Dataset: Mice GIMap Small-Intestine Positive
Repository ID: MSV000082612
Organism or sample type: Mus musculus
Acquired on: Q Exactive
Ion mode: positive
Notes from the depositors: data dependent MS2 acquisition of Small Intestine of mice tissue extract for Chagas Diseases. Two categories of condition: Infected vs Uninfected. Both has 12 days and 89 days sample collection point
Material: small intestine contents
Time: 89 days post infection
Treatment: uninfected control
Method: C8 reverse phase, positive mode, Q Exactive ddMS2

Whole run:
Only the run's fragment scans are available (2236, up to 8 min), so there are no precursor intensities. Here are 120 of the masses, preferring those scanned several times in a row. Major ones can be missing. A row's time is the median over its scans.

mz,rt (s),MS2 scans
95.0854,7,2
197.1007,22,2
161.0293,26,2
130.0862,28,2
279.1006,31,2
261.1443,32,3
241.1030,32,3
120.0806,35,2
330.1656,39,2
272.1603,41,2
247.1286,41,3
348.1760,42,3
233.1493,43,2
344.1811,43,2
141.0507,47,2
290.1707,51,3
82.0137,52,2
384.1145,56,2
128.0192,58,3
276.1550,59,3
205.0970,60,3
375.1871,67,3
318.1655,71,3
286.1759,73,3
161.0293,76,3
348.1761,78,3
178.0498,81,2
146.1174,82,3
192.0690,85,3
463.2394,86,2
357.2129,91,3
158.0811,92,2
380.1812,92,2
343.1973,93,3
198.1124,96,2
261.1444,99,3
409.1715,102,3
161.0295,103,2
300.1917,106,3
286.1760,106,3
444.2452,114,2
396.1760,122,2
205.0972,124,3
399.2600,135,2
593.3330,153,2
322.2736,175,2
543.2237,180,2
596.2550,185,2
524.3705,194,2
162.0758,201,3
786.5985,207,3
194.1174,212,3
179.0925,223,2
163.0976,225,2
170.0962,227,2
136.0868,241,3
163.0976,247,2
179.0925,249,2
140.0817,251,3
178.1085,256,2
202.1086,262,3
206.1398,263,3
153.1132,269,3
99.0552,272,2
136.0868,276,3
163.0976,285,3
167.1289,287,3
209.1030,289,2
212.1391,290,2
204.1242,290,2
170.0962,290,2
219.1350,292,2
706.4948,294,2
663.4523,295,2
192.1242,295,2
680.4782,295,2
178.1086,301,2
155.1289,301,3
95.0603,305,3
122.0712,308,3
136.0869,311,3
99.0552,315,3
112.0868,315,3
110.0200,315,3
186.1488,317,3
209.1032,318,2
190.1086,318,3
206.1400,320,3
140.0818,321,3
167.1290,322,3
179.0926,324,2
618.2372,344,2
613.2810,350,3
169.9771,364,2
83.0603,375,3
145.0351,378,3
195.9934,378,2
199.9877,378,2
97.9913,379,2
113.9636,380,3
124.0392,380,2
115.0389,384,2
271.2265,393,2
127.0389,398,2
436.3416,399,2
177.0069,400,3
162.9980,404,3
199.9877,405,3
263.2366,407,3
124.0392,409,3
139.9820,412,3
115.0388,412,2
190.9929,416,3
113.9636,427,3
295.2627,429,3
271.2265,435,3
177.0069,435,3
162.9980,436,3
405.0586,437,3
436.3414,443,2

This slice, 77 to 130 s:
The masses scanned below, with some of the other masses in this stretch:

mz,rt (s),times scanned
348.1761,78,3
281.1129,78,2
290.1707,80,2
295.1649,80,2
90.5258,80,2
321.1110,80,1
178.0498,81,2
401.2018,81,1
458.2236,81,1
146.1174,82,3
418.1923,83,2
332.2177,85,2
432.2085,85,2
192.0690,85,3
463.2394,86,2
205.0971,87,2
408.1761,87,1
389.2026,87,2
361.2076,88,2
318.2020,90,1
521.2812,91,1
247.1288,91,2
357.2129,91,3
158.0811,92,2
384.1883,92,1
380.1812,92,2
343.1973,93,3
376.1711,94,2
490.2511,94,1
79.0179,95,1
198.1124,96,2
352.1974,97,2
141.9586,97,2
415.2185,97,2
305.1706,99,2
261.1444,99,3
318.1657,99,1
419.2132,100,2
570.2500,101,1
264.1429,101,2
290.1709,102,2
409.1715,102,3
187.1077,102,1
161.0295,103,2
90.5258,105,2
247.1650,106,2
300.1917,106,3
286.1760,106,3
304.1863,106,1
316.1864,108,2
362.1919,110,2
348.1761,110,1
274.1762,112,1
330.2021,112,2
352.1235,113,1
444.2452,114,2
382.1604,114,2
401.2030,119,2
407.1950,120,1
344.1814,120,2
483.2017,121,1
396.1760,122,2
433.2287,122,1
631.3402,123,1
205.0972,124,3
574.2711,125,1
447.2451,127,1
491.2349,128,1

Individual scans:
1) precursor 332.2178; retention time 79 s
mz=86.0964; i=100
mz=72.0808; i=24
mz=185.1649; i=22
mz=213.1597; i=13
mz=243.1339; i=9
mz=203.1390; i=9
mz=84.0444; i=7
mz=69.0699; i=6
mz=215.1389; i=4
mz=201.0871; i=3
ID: Likely formula C15H29N3O5 ([M+H]+, ion C15H30N3O5+). Likely class: Polypeptides.
Peak assignments: m/z 69.0699 C5H9+; m/z 72.0808 C4H10N+; m/z 84.0444 C4H6NO+; m/z 86.0964 C5H12N+; m/z 185.1649 C10H21N2O+ (C5H9NO4 lost); m/z 203.1390 C9H19N2O3+ (C6H11NO2 lost); m/z 213.1597 C11H21N2O2+ (C4H9NO3 lost); m/z 215.1389 C10H19N2O3+ (C5H11NO2 lost); m/z 243.1339 C11H19N2O4+ (C4H11NO lost)
Possible structures for C15H29N3O5 [M+H]+ (probability): 9% Leu-Val-Thr, CC(C)CC(N)C(=O)NC(C(=O)NC(C(=O)O)C(C)O)C(C)C; 5% Val-Leu-Thr, CC(C)CC(NC(=O)C(N)C(C)C)C(=O)NC(C(=O)O)C(C)O; 4% Ile-Val-Thr, CCC(C)C(N)C(=O)NC(C(=O)NC(C(=O)O)C(C)O)C(C)C; 82% none of these

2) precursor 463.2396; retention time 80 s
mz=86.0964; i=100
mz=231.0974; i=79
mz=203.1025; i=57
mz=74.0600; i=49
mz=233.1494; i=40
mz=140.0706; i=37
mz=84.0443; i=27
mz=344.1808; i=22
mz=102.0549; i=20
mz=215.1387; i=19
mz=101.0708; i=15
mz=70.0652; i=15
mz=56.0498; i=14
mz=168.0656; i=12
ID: Likely formula C19H34N4O9 ([M+H]+, ion C19H35N4O9+). Likely class: Polypeptides.
Peak assignments: m/z 56.0498 C3H6N+; m/z 70.0652 C4H8N+; m/z 74.0600 C3H8NO+; m/z 84.0443 C4H6NO+; m/z 86.0964 C5H12N+; m/z 101.0708 C4H9N2O+; m/z 102.0549 C4H8NO2+; m/z 140.0706 C7H10NO2+; m/z 168.0656 C8H10NO3+; m/z 203.1025 C8H15N2O4+; m/z 215.1387 C10H19N2O3+; m/z 231.0974 C9H15N2O5+; m/z 233.1494 C10H21N2O4+; m/z 344.1808 C15H26N3O6+ (C4H9NO3 lost)
Possible structures for C19H34N4O9 [M+H]+ (probability): 8% CC(C)CC(NC(=O)C(CCC(=O)O)NC(=O)C(N)C(C)O)C(=O)NC(C(=O)O)C(C)O (in silico); 4% CCC(C)C(NC(=O)C(CCC(=O)O)NC(=O)C(N)C(C)O)C(=O)NC(C(=O)O)C(C)O (in silico); 88% none of these

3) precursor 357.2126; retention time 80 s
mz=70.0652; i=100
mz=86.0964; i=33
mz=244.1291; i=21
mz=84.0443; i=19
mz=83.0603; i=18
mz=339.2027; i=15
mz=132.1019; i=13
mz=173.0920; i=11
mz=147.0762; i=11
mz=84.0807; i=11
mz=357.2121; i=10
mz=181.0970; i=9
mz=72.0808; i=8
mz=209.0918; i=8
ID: Likely formula C16H28N4O5 ([M+H]+, ion C16H29N4O5+).
Peak assignments: m/z 70.0652 C4H8N+; m/z 72.0808 C4H10N+; m/z 83.0603 C4H7N2+; m/z 84.0443 C4H6NO+; m/z 84.0807 C5H10N+; m/z 86.0964 C5H12N+; m/z 132.1019 C6H14NO2+; m/z 147.0762 C5H11N2O3+; m/z 173.0920 C7H13N2O3+ (C9H16N2O2 lost); m/z 181.0970 C9H13N2O2+ (C7H16N2O3 lost); m/z 209.0918 C10H13N2O3+ (C6H16N2O2 lost); m/z 244.1291 C10H18N3O4+ (C6H11NO lost); m/z 339.2027 C16H27N4O4+ (H2O lost); m/z 357.2121 C16H29N4O5+ precursor
Possible structures for C16H28N4O5 [M+H]+ (probability): 11% Gln-Pro-Ile, CCC(C)C(NC(=O)C1CCCN1C(=O)C(N)CCC(N)=O)C(=O)O; 6% Gln-Ile-Pro, CCC(C)C(NC(=O)C(N)CCC(N)=O)C(=O)N1CCCC1C(=O)O; 83% none of these

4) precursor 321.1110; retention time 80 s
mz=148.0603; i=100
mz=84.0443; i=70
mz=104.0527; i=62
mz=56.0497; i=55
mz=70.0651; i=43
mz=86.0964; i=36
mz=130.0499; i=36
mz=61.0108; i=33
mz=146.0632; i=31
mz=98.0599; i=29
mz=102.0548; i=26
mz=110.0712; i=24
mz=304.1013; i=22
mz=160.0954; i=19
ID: Likely formula C12H20N2O6S ([M+H]+, ion C12H21N2O6S+).
Peak assignments: m/z 56.0497 C3H6N+; m/z 61.0108 C2H5S+; m/z 70.0651 C4H8N+; m/z 84.0443 C4H6NO+; m/z 86.0964 C5H12N+; m/z 98.0599 C5H8NO+; m/z 102.0548 C4H8NO2+; m/z 104.0527 C4H10NS+; m/z 130.0499 C5H8NO3+ (C7H13NO3S lost); m/z 146.0632 C6H12NOS+ (C6H9NO5 lost); m/z 148.0603 C5H10NO4+ (C7H11NO2S lost)
Possible structures for C12H20N2O6S [M+H]+ (probability): 23% CSCCC(NC(C)=O)C(=O)NC(CCC(=O)O)C(=O)O (in silico); 77% none of these

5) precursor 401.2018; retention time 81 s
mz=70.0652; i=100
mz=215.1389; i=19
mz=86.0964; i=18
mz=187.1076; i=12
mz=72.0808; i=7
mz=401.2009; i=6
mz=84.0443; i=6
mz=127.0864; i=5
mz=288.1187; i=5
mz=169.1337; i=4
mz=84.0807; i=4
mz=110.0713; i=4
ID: Likely formula C17H28N4O7 ([M+H]+, ion C17H29N4O7+).
Peak assignments: m/z 70.0652 C4H8N+; m/z 72.0808 C4H10N+; m/z 84.0443 C4H6NO+; m/z 86.0964 C5H12N+; m/z 127.0864 C6H11N2O+; m/z 187.1076 C8H15N2O3+; m/z 215.1389 C10H19N2O3+ (C7H10N2O4 lost); m/z 288.1187 C11H18N3O6+ (C6H11NO lost); m/z 401.2009 C17H29N4O7+ precursor
Possible structures for C17H28N4O7 [M+H]+ (probability): 13% CC(C)C(NC(=O)C1CCCN1C(=O)C(CCC(=O)O)NC(=O)CN)C(=O)O (in silico); 87% none of these

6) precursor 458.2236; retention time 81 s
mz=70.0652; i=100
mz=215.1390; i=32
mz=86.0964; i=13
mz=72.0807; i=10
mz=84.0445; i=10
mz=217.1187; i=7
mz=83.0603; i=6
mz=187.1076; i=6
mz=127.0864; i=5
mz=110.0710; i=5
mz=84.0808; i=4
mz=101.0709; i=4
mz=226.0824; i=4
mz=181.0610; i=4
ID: Composition C19H32N5O8+; not identified further.
Peak assignments: m/z 70.0652 C4H8N+; m/z 72.0807 C4H10N+; m/z 83.0603 C4H7N2+; m/z 84.0445 C4H6NO+; m/z 84.0808 C5H10N+; m/z 86.0964 C5H12N+; m/z 101.0709 C4H9N2O+; m/z 110.0710 C5H8N3+; m/z 127.0864 C6H11N2O+; m/z 181.0610 C8H9N2O3+; m/z 187.1076 C8H15N2O3+; m/z 215.1390 C10H19N2O3+; m/z 217.1187 C9H17N2O4+; m/z 226.0824 C9H12N3O4+

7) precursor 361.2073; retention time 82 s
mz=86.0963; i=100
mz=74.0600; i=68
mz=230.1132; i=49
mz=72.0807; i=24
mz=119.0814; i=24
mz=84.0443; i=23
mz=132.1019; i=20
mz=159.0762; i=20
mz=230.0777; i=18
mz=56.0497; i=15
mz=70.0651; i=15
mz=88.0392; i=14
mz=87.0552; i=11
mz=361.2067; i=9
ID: Likely formula C15H28N4O6 ([M+H]+, ion C15H29N4O6+).
Peak assignments: m/z 56.0497 C3H6N+; m/z 70.0651 C4H8N+; m/z 72.0807 C4H10N+; m/z 74.0600 C3H8NO+; m/z 84.0443 C4H6NO+; m/z 86.0963 C5H12N+; m/z 87.0552 C3H7N2O+; m/z 88.0392 C3H6NO2+; m/z 119.0814 C4H11N2O2+; m/z 132.1019 C6H14NO2+; m/z 159.0762 C6H11N2O3+; m/z 230.0777 C8H12N3O5+ (C7H17NO lost); m/z 230.1132 C9H16N3O4+ (C6H13NO2 lost); m/z 361.2067 C15H29N4O6+ precursor

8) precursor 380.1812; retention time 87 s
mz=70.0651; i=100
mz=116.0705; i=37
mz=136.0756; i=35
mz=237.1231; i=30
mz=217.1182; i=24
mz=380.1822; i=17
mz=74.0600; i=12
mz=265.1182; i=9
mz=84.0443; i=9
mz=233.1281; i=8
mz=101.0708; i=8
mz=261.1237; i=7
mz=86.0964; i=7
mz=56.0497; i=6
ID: Likely formula C18H25N3O6 ([M+H]+, ion C18H26N3O6+).
Peak assignments: m/z 56.0497 C3H6N+; m/z 70.0651 C4H8N+; m/z 74.0600 C3H8NO+; m/z 84.0443 C4H6NO+; m/z 86.0964 C5H12N+; m/z 101.0708 C4H9N2O+; m/z 116.0705 C5H10NO2+; m/z 136.0756 C8H10NO+; m/z 217.1182 C9H17N2O4+ (C9H9NO2 lost); m/z 233.1281 C13H17N2O2+ (C5H9NO4 lost); m/z 237.1231 C12H17N2O3+ (C6H9NO3 lost); m/z 261.1237 C14H17N2O3+ (C4H9NO3 lost); m/z 265.1182 C13H17N2O4+ (C5H9NO2 lost); m/z 380.1822 C18H26N3O6+ precursor
Possible structures for C18H25N3O6 [M+H]+ (probability): 49% Tyr-Pro-Thr, CC(O)C(NC(=O)C1CCCN1C(=O)C(N)Cc1ccc(O)cc1)C(=O)O; 4% Thr-Pro-Tyr, CC(O)C(N)C(=O)N1CCCC1C(=O)NC(Cc1ccc(O)cc1)C(=O)O; 47% none of these

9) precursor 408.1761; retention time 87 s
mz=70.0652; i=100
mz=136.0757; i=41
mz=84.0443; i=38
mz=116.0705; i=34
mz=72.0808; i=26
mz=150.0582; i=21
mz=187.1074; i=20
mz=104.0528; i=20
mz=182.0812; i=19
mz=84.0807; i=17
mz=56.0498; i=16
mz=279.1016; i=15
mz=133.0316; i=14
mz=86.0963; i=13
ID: Tentatively Glu-Pro-Tyr, NC(CCC(=O)O)C(=O)N1CCCC1C(=O)NC(Cc1ccc(O)cc1)C(=O)O or a related isomer (C19H25N3O7, [M+H]+).
Peak assignments: m/z 56.0498 C3H6N+; m/z 70.0652 C4H8N+; m/z 72.0808 C4H10N+; m/z 84.0443 C4H6NO+; m/z 84.0807 C5H10N+; m/z 86.0963 C5H12N+; m/z 116.0705 C5H10NO2+; m/z 136.0757 C8H10NO+; m/z 182.0812 C9H12NO3+; m/z 187.1074 C8H15N2O3+; m/z 279.1016 C18H15O3+

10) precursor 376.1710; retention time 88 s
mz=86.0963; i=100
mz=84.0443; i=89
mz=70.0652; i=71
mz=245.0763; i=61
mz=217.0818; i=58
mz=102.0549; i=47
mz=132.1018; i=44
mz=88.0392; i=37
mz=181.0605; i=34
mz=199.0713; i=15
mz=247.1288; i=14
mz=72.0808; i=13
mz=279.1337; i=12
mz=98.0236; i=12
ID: Likely formula C15H25N3O8 ([M+H]+, ion C15H26N3O8+). Likely class: Polypeptides.
Peak assignments: m/z 70.0652 C4H8N+; m/z 72.0808 C4H10N+; m/z 84.0443 C4H6NO+; m/z 86.0963 C5H12N+; m/z 88.0392 C3H6NO2+; m/z 98.0236 C4H4NO2+; m/z 102.0549 C4H8NO2+; m/z 132.1018 C6H14NO2+; m/z 181.0605 C8H9N2O3+ (C7H17NO5 lost); m/z 199.0713 C8H11N2O4+ (C7H15NO4 lost); m/z 217.0818 C8H13N2O5+ (C7H13NO3 lost); m/z 245.0763 C9H13N2O6+ (C6H13NO2 lost); m/z 247.1288 C10H19N2O5+ (C5H7NO3 lost); m/z 279.1337 C14H19N2O4+
Possible structures for C15H25N3O8 [M+H]+ (probability): 12% Asp-Glu-Ile, CCC(C)C(NC(=O)C(CCC(=O)O)NC(=O)C(N)CC(=O)O)C(=O)O; 10% Asp-Glu-Leu, CC(C)CC(NC(=O)C(CCC(=O)O)NC(=O)C(N)CC(=O)O)C(=O)O; 3% Glu-Asp-Leu, CC(C)CC(NC(=O)C(CC(=O)O)NC(=O)C(N)CCC(=O)O)C(=O)O; 75% none of these

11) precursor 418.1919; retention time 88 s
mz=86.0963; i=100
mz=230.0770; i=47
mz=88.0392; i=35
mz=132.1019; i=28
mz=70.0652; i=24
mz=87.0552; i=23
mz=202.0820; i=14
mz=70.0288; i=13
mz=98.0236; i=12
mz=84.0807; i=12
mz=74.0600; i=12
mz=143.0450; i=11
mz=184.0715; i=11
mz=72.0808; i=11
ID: Likely formula C16H27N5O8 ([M+H]+, ion C16H28N5O8+). Likely class: Polypeptides.
Peak assignments: m/z 70.0288 C3H4NO+; m/z 70.0652 C4H8N+; m/z 72.0808 C4H10N+; m/z 74.0600 C3H8NO+; m/z 84.0807 C5H10N+; m/z 86.0963 C5H12N+; m/z 87.0552 C3H7N2O+; m/z 88.0392 C3H6NO2+; m/z 98.0236 C4H4NO2+; m/z 132.1019 C6H14NO2+; m/z 143.0450 C5H7N2O3+; m/z 184.0715 C7H10N3O3+; m/z 202.0820 C7H12N3O4+; m/z 230.0770 C8H12N3O5+ (C8H16N2O3 lost)
Possible structures for C16H27N5O8 [M+H]+ (probability): 15% CC(C)CC(NC(=O)CNC(=O)C(CC(=O)O)NC(=O)C(N)CC(N)=O)C(=O)O (in silico); 5% CCC(C)C(NC(=O)CNC(=O)C(CC(=O)O)NC(=O)C(N)CC(N)=O)C(=O)O (in silico); 80% none of these

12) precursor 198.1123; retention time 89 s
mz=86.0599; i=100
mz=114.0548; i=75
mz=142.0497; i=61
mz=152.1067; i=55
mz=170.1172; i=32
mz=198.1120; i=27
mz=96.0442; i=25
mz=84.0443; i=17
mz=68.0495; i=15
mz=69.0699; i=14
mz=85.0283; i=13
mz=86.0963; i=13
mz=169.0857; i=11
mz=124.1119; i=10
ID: Composition C10H16NO3+; not identified further.
Peak assignments: m/z 68.0495 C4H6N+ (C6H10O3 lost); m/z 69.0699 C5H9+ (C5H7NO3 lost); m/z 84.0443 C4H6NO+ (C6H10O2 lost); m/z 85.0283 C4H5O2+ (C6H11NO lost); m/z 86.0599 C4H8NO+ (C6H8O2 lost); m/z 86.0963 C5H12N+ (C5H4O3 lost); m/z 96.0442 C5H6NO+ (C5H10O2 lost); m/z 114.0548 C5H8NO2+ (C5H8O lost); m/z 124.1119 C8H14N+ (C2H2O3 lost); m/z 142.0497 C6H8NO3+ (C4H8 lost); m/z 152.1067 C9H14NO+ (CH2O2 lost); m/z 169.0857 C9H13O3+ (CH3N lost); m/z 170.1172 C9H16NO2+ (CO lost); m/z 198.1120 C10H16NO3+ precursor

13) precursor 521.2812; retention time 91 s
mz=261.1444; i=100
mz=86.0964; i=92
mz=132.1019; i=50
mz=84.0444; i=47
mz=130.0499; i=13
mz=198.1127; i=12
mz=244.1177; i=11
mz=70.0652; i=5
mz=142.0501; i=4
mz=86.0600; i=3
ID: Likely formula C11H20N2O5 ([2M+H]+, ion C22H41N4O10+). Another ion of the same compound would help confirm this.
Peak assignments: m/z 70.0652 C4H8N+; m/z 84.0444 C4H6NO+; m/z 86.0964 C5H12N+; m/z 130.0499 C5H8NO3+; m/z 132.1019 C6H14NO2+; m/z 198.1127 C10H16NO3+; m/z 244.1177 C11H18NO5+; m/z 261.1444 C11H21N2O5+

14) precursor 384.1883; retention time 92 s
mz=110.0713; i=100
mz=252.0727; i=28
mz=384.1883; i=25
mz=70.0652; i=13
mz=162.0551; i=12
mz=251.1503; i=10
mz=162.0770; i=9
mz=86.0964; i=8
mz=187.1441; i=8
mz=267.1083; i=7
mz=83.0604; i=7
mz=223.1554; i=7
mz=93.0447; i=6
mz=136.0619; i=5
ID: By mass alone: 162.0770 C7H8N5+, 136.0619 C5H6N5+, 110.0713 C5H8N3+, 93.0447 C5H5N2+, 86.0964 C5H12N+, 83.0604 C4H7N2+, 70.0652 C4H8N+. Commonly read as 110.0713 (histidine immonium), though other structures fit. Formula candidates: C16H26N5O6+ 0.42. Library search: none. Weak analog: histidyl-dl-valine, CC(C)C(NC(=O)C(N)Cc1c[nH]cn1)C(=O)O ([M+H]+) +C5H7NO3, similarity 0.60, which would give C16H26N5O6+.

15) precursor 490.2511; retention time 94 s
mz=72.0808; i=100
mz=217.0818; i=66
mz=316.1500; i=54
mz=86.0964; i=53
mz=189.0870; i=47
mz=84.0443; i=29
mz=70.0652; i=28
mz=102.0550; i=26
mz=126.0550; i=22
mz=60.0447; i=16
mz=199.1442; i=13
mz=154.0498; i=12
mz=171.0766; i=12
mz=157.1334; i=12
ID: Likely formula C20H35N5O9 ([M+H]+, ion C20H36N5O9+). This scan alone may not settle the call.
Peak assignments: m/z 60.0447 C2H6NO+; m/z 70.0652 C4H8N+; m/z 72.0808 C4H10N+; m/z 84.0443 C4H6NO+; m/z 86.0964 C5H12N+; m/z 102.0550 C4H8NO2+; m/z 126.0550 C6H8NO2+; m/z 154.0498 C7H8NO3+; m/z 157.1334 C8H17N2O+; m/z 171.0766 C7H11N2O3+; m/z 189.0870 C7H13N2O4+; m/z 199.1442 C10H19N2O2+; m/z 217.0818 C8H13N2O5+; m/z 316.1500 C13H22N3O6+ (C7H14N2O3 lost)

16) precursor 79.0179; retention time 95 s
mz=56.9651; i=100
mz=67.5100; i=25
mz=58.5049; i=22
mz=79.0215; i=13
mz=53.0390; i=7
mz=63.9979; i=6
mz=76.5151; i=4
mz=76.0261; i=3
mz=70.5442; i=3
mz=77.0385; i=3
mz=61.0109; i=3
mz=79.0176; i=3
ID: Ion formula probably C5H3O+. Another ion of the same compound would help confirm this. Much of the strong signal is not assigned to this ion.

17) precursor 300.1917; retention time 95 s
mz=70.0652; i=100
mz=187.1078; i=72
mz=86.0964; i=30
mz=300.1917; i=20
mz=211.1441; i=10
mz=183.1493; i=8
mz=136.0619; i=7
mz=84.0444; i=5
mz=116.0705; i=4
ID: Likely formula C14H25N3O4 ([M+H]+, ion C14H26N3O4+).
Peak assignments: m/z 70.0652 C4H8N+; m/z 84.0444 C4H6NO+; m/z 86.0964 C5H12N+; m/z 116.0705 C5H10NO2+ (C9H16N2O2 lost); m/z 183.1493 C10H19N2O+ (C4H7NO3 lost); m/z 187.1078 C8H15N2O3+ (C6H11NO lost); m/z 211.1441 C11H19N2O2+ (C3H7NO2 lost); m/z 300.1917 C14H26N3O4+ precursor
Possible structures for C14H25N3O4 [M+H]+ (probability): 16% Ile-Pro-Ala, CCC(C)C(N)C(=O)N1CCCC1C(=O)NC(C)C(=O)O; 11% Leu-Pro-Ala, CC(C)CC(N)C(=O)N1CCCC1C(=O)NC(C)C(=O)O; 73% none of these

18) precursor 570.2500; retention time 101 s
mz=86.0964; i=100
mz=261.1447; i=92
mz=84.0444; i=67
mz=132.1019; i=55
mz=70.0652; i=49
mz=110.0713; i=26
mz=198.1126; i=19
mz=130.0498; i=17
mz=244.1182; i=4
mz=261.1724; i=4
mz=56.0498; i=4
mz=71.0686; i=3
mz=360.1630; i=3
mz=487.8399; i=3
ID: By mass alone: 132.1019 C6H14NO2+, 130.0498 C5H8NO3+, 110.0713 C5H8N3+, 86.0964 C5H12N+, 84.0444 C4H6NO+, 70.0652 C4H8N+. Commonly read as 110.0713 (histidine immonium), 86.0964 (leucine or isoleucine immonium), 84.0444 (glutamate or glutamine fragment), though other structures fit. Formula candidates: C22H40N3O14+ 0.26. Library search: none.

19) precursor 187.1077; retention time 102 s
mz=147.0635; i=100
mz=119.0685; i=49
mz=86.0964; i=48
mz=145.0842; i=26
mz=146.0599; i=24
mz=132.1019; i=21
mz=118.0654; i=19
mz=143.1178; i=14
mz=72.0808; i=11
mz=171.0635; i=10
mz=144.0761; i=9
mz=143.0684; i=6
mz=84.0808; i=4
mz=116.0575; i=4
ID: Ion formula probably C8H15N2O3+. May be an in-source fragment. Much of the strong signal is not assigned to this ion.

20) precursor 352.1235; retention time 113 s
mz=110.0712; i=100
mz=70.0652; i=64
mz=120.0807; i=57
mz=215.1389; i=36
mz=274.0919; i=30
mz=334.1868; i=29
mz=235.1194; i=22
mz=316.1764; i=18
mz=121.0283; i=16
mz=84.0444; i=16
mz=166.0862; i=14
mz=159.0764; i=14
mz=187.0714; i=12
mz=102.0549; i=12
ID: Ion formula probably C13H22NO10+.

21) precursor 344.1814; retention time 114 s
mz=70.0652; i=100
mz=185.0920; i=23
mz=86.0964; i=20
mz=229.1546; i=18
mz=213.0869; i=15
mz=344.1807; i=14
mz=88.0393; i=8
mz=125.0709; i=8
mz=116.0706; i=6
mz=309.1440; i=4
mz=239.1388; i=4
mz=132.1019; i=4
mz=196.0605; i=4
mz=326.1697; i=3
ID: Tentatively Asp-Pro-Ile, CCC(C)C(NC(=O)C1CCCN1C(=O)C(N)CC(=O)O)C(=O)O or a related isomer (C15H25N3O6, [M+H]+). Likely class: Carboxylic acids and derivatives.
Peak assignments: m/z 70.0652 C4H8N+; m/z 86.0964 C5H12N+; m/z 88.0393 C3H6NO2+; m/z 116.0706 C5H10NO2+; m/z 125.0709 C6H9N2O+; m/z 185.0920 C8H13N2O3+ (C7H13NO3 lost); m/z 213.0869 C9H13N2O4+ (C6H13NO2 lost); m/z 229.1546 C11H21N2O3+ (C4H5NO3 lost); m/z 309.1440 C15H21N2O5+ (H2O + NH3 lost); m/z 344.1807 C15H26N3O6+ precursor
Possible structures for C15H25N3O6 [M+H]+ (probability): 24% Asp-Pro-Ile, CCC(C)C(NC(=O)C1CCCN1C(=O)C(N)CC(=O)O)C(=O)O; 16% Asp-Pro-Leu, CC(C)CC(NC(=O)C1CCCN1C(=O)C(N)CC(=O)O)C(=O)O; 60% none of these

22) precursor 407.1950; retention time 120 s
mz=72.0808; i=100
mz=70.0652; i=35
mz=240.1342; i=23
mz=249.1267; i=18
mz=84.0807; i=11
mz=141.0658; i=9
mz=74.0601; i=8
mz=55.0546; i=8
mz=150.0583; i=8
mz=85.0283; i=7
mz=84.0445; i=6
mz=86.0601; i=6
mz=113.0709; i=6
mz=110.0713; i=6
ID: Ion formula probably C16H31N4O6S+.
Peak assignments: m/z 55.0546 C4H7+; m/z 70.0652 C4H8N+; m/z 72.0808 C4H10N+; m/z 74.0601 C3H8NO+; m/z 84.0445 C4H6NO+; m/z 84.0807 C5H10N+; m/z 85.0283 C4H5O2+; m/z 86.0601 C4H8NO+; m/z 110.0713 C5H8N3+; m/z 113.0709 C5H9N2O+; m/z 141.0658 C6H9N2O2+; m/z 150.0583 C5H12NO2S+; m/z 240.1342 C11H18N3O3+ (C5H13NO3S lost); m/z 249.1267 C10H21N2O3S+ (C6H10N2O3 lost)

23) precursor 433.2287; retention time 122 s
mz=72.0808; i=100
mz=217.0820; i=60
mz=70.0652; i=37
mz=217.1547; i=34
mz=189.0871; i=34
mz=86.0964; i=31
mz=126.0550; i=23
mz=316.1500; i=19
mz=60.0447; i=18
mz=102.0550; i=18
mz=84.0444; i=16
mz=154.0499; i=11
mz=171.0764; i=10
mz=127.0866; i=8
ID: Likely formula C18H32N4O8 ([M+H]+, ion C18H33N4O8+). Likely class: Polypeptides.
Peak assignments: m/z 60.0447 C2H6NO+; m/z 70.0652 C4H8N+; m/z 72.0808 C4H10N+; m/z 84.0444 C4H6NO+; m/z 86.0964 C5H12N+; m/z 102.0550 C4H8NO2+; m/z 126.0550 C6H8NO2+; m/z 127.0866 C6H11N2O+; m/z 154.0499 C7H8NO3+; m/z 171.0764 C7H11N2O3+; m/z 189.0871 C7H13N2O4+; m/z 217.0820 C8H13N2O5+; m/z 217.1547 C10H21N2O3+; m/z 316.1500 C13H22N3O6+ (C5H11NO2 lost)

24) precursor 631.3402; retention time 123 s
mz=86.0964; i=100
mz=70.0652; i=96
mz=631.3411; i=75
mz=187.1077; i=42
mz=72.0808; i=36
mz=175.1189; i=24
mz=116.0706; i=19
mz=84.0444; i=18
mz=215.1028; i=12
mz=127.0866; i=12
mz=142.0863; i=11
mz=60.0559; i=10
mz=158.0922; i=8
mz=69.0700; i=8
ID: By mass alone: 158.0922 C6H12N3O2+, 142.0863 C7H12NO2+, 127.0866 C6H11N2O+, 116.0706 C5H10NO2+, 86.0964 C5H12N+, 84.0444 C4H6NO+, 72.0808 C4H10N+, 70.0652 C4H8N+, 69.0700 C5H9+. Commonly read as 86.0964 (leucine or isoleucine immonium), 84.0444 (glutamate or glutamine fragment), 70.0652 (proline immonium), though other structures fit. No formula scored well. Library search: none.

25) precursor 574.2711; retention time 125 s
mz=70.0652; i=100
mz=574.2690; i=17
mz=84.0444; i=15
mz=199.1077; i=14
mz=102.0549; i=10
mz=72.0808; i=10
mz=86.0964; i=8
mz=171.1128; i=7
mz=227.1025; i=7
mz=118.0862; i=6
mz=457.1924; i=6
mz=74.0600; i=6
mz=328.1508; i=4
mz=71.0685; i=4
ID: Likely formula C24H39N5O11 ([M+H]+, ion C24H40N5O11+).
Peak assignments: m/z 70.0652 C4H8N+; m/z 72.0808 C4H10N+; m/z 74.0600 C3H8NO+; m/z 84.0444 C4H6NO+; m/z 86.0964 C5H12N+; m/z 102.0549 C4H8NO2+; m/z 118.0862 C5H12NO2+; m/z 171.1128 C8H15N2O2+; m/z 199.1077 C9H15N2O3+; m/z 227.1025 C10H15N2O4+; m/z 328.1508 C14H22N3O6+; m/z 457.1924 C19H29N4O9+ (C5H11NO2 lost); m/z 574.2690 C24H40N5O11+ precursor

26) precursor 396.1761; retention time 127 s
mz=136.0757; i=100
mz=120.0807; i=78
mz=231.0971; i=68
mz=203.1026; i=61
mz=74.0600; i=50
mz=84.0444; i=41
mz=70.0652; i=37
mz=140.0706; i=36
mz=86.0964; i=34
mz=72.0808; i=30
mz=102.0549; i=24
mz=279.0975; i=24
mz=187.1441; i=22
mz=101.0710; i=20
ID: Tentatively Thr-Glu-Phe, CC(O)C(N)C(=O)NC(CCC(=O)O)C(=O)NC(Cc1ccccc1)C(=O)O or a related isomer (C18H25N3O7, [M+H]+).
Peak assignments: m/z 70.0652 C4H8N+; m/z 72.0808 C4H10N+; m/z 74.0600 C3H8NO+; m/z 84.0444 C4H6NO+; m/z 86.0964 C5H12N+; m/z 101.0710 C4H9N2O+; m/z 102.0549 C4H8NO2+; m/z 120.0807 C8H10N+; m/z 136.0757 C8H10NO+; m/z 140.0706 C7H10NO2+; m/z 187.1441 C9H19N2O2+; m/z 203.1026 C8H15N2O4+ (C10H11NO3 lost); m/z 231.0971 C9H15N2O5+ (C9H11NO2 lost); m/z 279.0975 C13H15N2O5+ (C5H11NO2 lost)

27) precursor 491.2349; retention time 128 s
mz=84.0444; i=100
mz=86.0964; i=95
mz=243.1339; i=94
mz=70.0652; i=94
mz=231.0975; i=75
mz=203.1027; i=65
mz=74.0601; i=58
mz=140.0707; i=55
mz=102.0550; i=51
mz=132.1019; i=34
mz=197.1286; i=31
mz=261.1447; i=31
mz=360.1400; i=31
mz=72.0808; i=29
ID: Ion formula probably C20H35N4O10+. Another ion of the same compound would help confirm this.
Peak assignments: m/z 70.0652 C4H8N+; m/z 72.0808 C4H10N+; m/z 74.0601 C3H8NO+; m/z 84.0444 C4H6NO+; m/z 86.0964 C5H12N+; m/z 102.0550 C4H8NO2+; m/z 132.1019 C6H14NO2+; m/z 140.0707 C7H10NO2+; m/z 197.1286 C10H17N2O2+; m/z 203.1027 C8H15N2O4+; m/z 231.0975 C9H15N2O5+; m/z 243.1339 C11H19N2O4+; m/z 261.1447 C11H21N2O5+; m/z 360.1400 C14H22N3O8+ (C6H13NO2 lost)

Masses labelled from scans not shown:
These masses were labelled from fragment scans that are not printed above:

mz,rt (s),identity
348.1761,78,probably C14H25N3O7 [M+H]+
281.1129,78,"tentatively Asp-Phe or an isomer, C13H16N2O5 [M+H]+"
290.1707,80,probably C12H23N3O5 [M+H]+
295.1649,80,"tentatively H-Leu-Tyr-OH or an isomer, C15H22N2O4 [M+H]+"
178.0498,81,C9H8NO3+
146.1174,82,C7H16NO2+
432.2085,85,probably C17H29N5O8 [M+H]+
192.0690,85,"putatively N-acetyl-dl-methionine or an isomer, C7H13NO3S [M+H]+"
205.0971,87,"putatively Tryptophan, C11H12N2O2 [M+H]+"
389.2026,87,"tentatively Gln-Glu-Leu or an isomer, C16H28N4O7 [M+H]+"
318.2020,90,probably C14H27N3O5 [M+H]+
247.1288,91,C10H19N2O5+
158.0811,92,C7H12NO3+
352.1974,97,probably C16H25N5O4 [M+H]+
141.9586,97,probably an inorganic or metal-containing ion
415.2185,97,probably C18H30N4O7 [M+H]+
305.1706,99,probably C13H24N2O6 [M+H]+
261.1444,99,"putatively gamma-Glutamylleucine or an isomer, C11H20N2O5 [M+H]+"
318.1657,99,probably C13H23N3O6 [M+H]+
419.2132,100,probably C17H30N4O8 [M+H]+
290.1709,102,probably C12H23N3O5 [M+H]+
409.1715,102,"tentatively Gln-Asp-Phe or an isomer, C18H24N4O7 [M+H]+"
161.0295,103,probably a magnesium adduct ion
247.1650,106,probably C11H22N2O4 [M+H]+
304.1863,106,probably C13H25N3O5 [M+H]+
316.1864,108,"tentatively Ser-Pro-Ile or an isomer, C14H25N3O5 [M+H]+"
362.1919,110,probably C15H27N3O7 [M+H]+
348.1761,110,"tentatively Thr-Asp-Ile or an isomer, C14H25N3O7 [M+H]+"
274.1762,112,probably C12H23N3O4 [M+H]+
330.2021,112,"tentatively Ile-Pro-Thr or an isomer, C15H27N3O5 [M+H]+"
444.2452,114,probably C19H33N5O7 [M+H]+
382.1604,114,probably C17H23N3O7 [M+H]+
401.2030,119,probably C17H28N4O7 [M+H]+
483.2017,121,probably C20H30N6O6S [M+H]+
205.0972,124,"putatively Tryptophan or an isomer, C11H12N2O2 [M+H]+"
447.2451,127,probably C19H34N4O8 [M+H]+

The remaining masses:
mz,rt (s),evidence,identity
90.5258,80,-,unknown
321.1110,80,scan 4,probably C12H20N2O6S [M+H]+
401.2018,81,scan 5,probably C17H28N4O7 [M+H]+
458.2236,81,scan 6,C19H32N5O8+
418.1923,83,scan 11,probably C16H27N5O8 [M+H]+
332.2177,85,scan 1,probably C15H29N3O5 [M+H]+
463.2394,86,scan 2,probably C19H34N4O9 [M+H]+
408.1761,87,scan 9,"tentatively Glu-Pro-Tyr or an isomer, C19H25N3O7 [M+H]+"
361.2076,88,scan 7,probably C15H28N4O6 [M+H]+
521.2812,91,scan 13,probably C11H20N2O5 [2M+H]+
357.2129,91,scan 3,probably C16H28N4O5 [M+H]+
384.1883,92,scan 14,unknown
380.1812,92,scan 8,probably C18H25N3O6 [M+H]+
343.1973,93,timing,probably [M+H-H2O]+ of the molecule that gives 361.2076 (C15H28N4O6)
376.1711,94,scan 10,probably C15H25N3O8 [M+H]+
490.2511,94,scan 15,probably C20H35N5O9 [M+H]+
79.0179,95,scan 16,tentatively C5H3O+ (the spectrum may be mixed)
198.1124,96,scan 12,C10H16NO3+
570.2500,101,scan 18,unknown
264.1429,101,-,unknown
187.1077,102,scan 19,tentatively C8H15N2O3+ (the spectrum may be mixed)
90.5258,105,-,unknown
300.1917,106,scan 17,probably C14H25N3O4 [M+H]+
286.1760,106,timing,probably [M+H-H2O]+ of the molecule that gives 304.1863 (C13H25N3O5)
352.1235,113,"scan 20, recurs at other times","tentatively C13H22NO10+ (perhaps background, or a peak's tail)"
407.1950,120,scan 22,tentatively C16H31N4O6S+
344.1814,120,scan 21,"tentatively Asp-Pro-Ile or an isomer, C15H25N3O6 [M+H]+"
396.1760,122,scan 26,"tentatively Thr-Glu-Phe or an isomer, C18H25N3O7 [M+H]+"
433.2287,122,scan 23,probably C18H32N4O8 [M+H]+
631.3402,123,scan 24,unknown
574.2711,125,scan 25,probably C24H39N5O11 [M+H]+
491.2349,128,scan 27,tentatively C20H35N4O10+

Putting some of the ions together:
- At 88 s, 2 masses probably come from one molecule, C15H28N4O6: 361.2076 [M+H]+ and 343.1973 [M+H-H2O]+.
- At 106 s, 2 masses probably come from one molecule, C13H25N3O5: 304.1863 [M+H]+ and 286.1760 [M+H-H2O]+.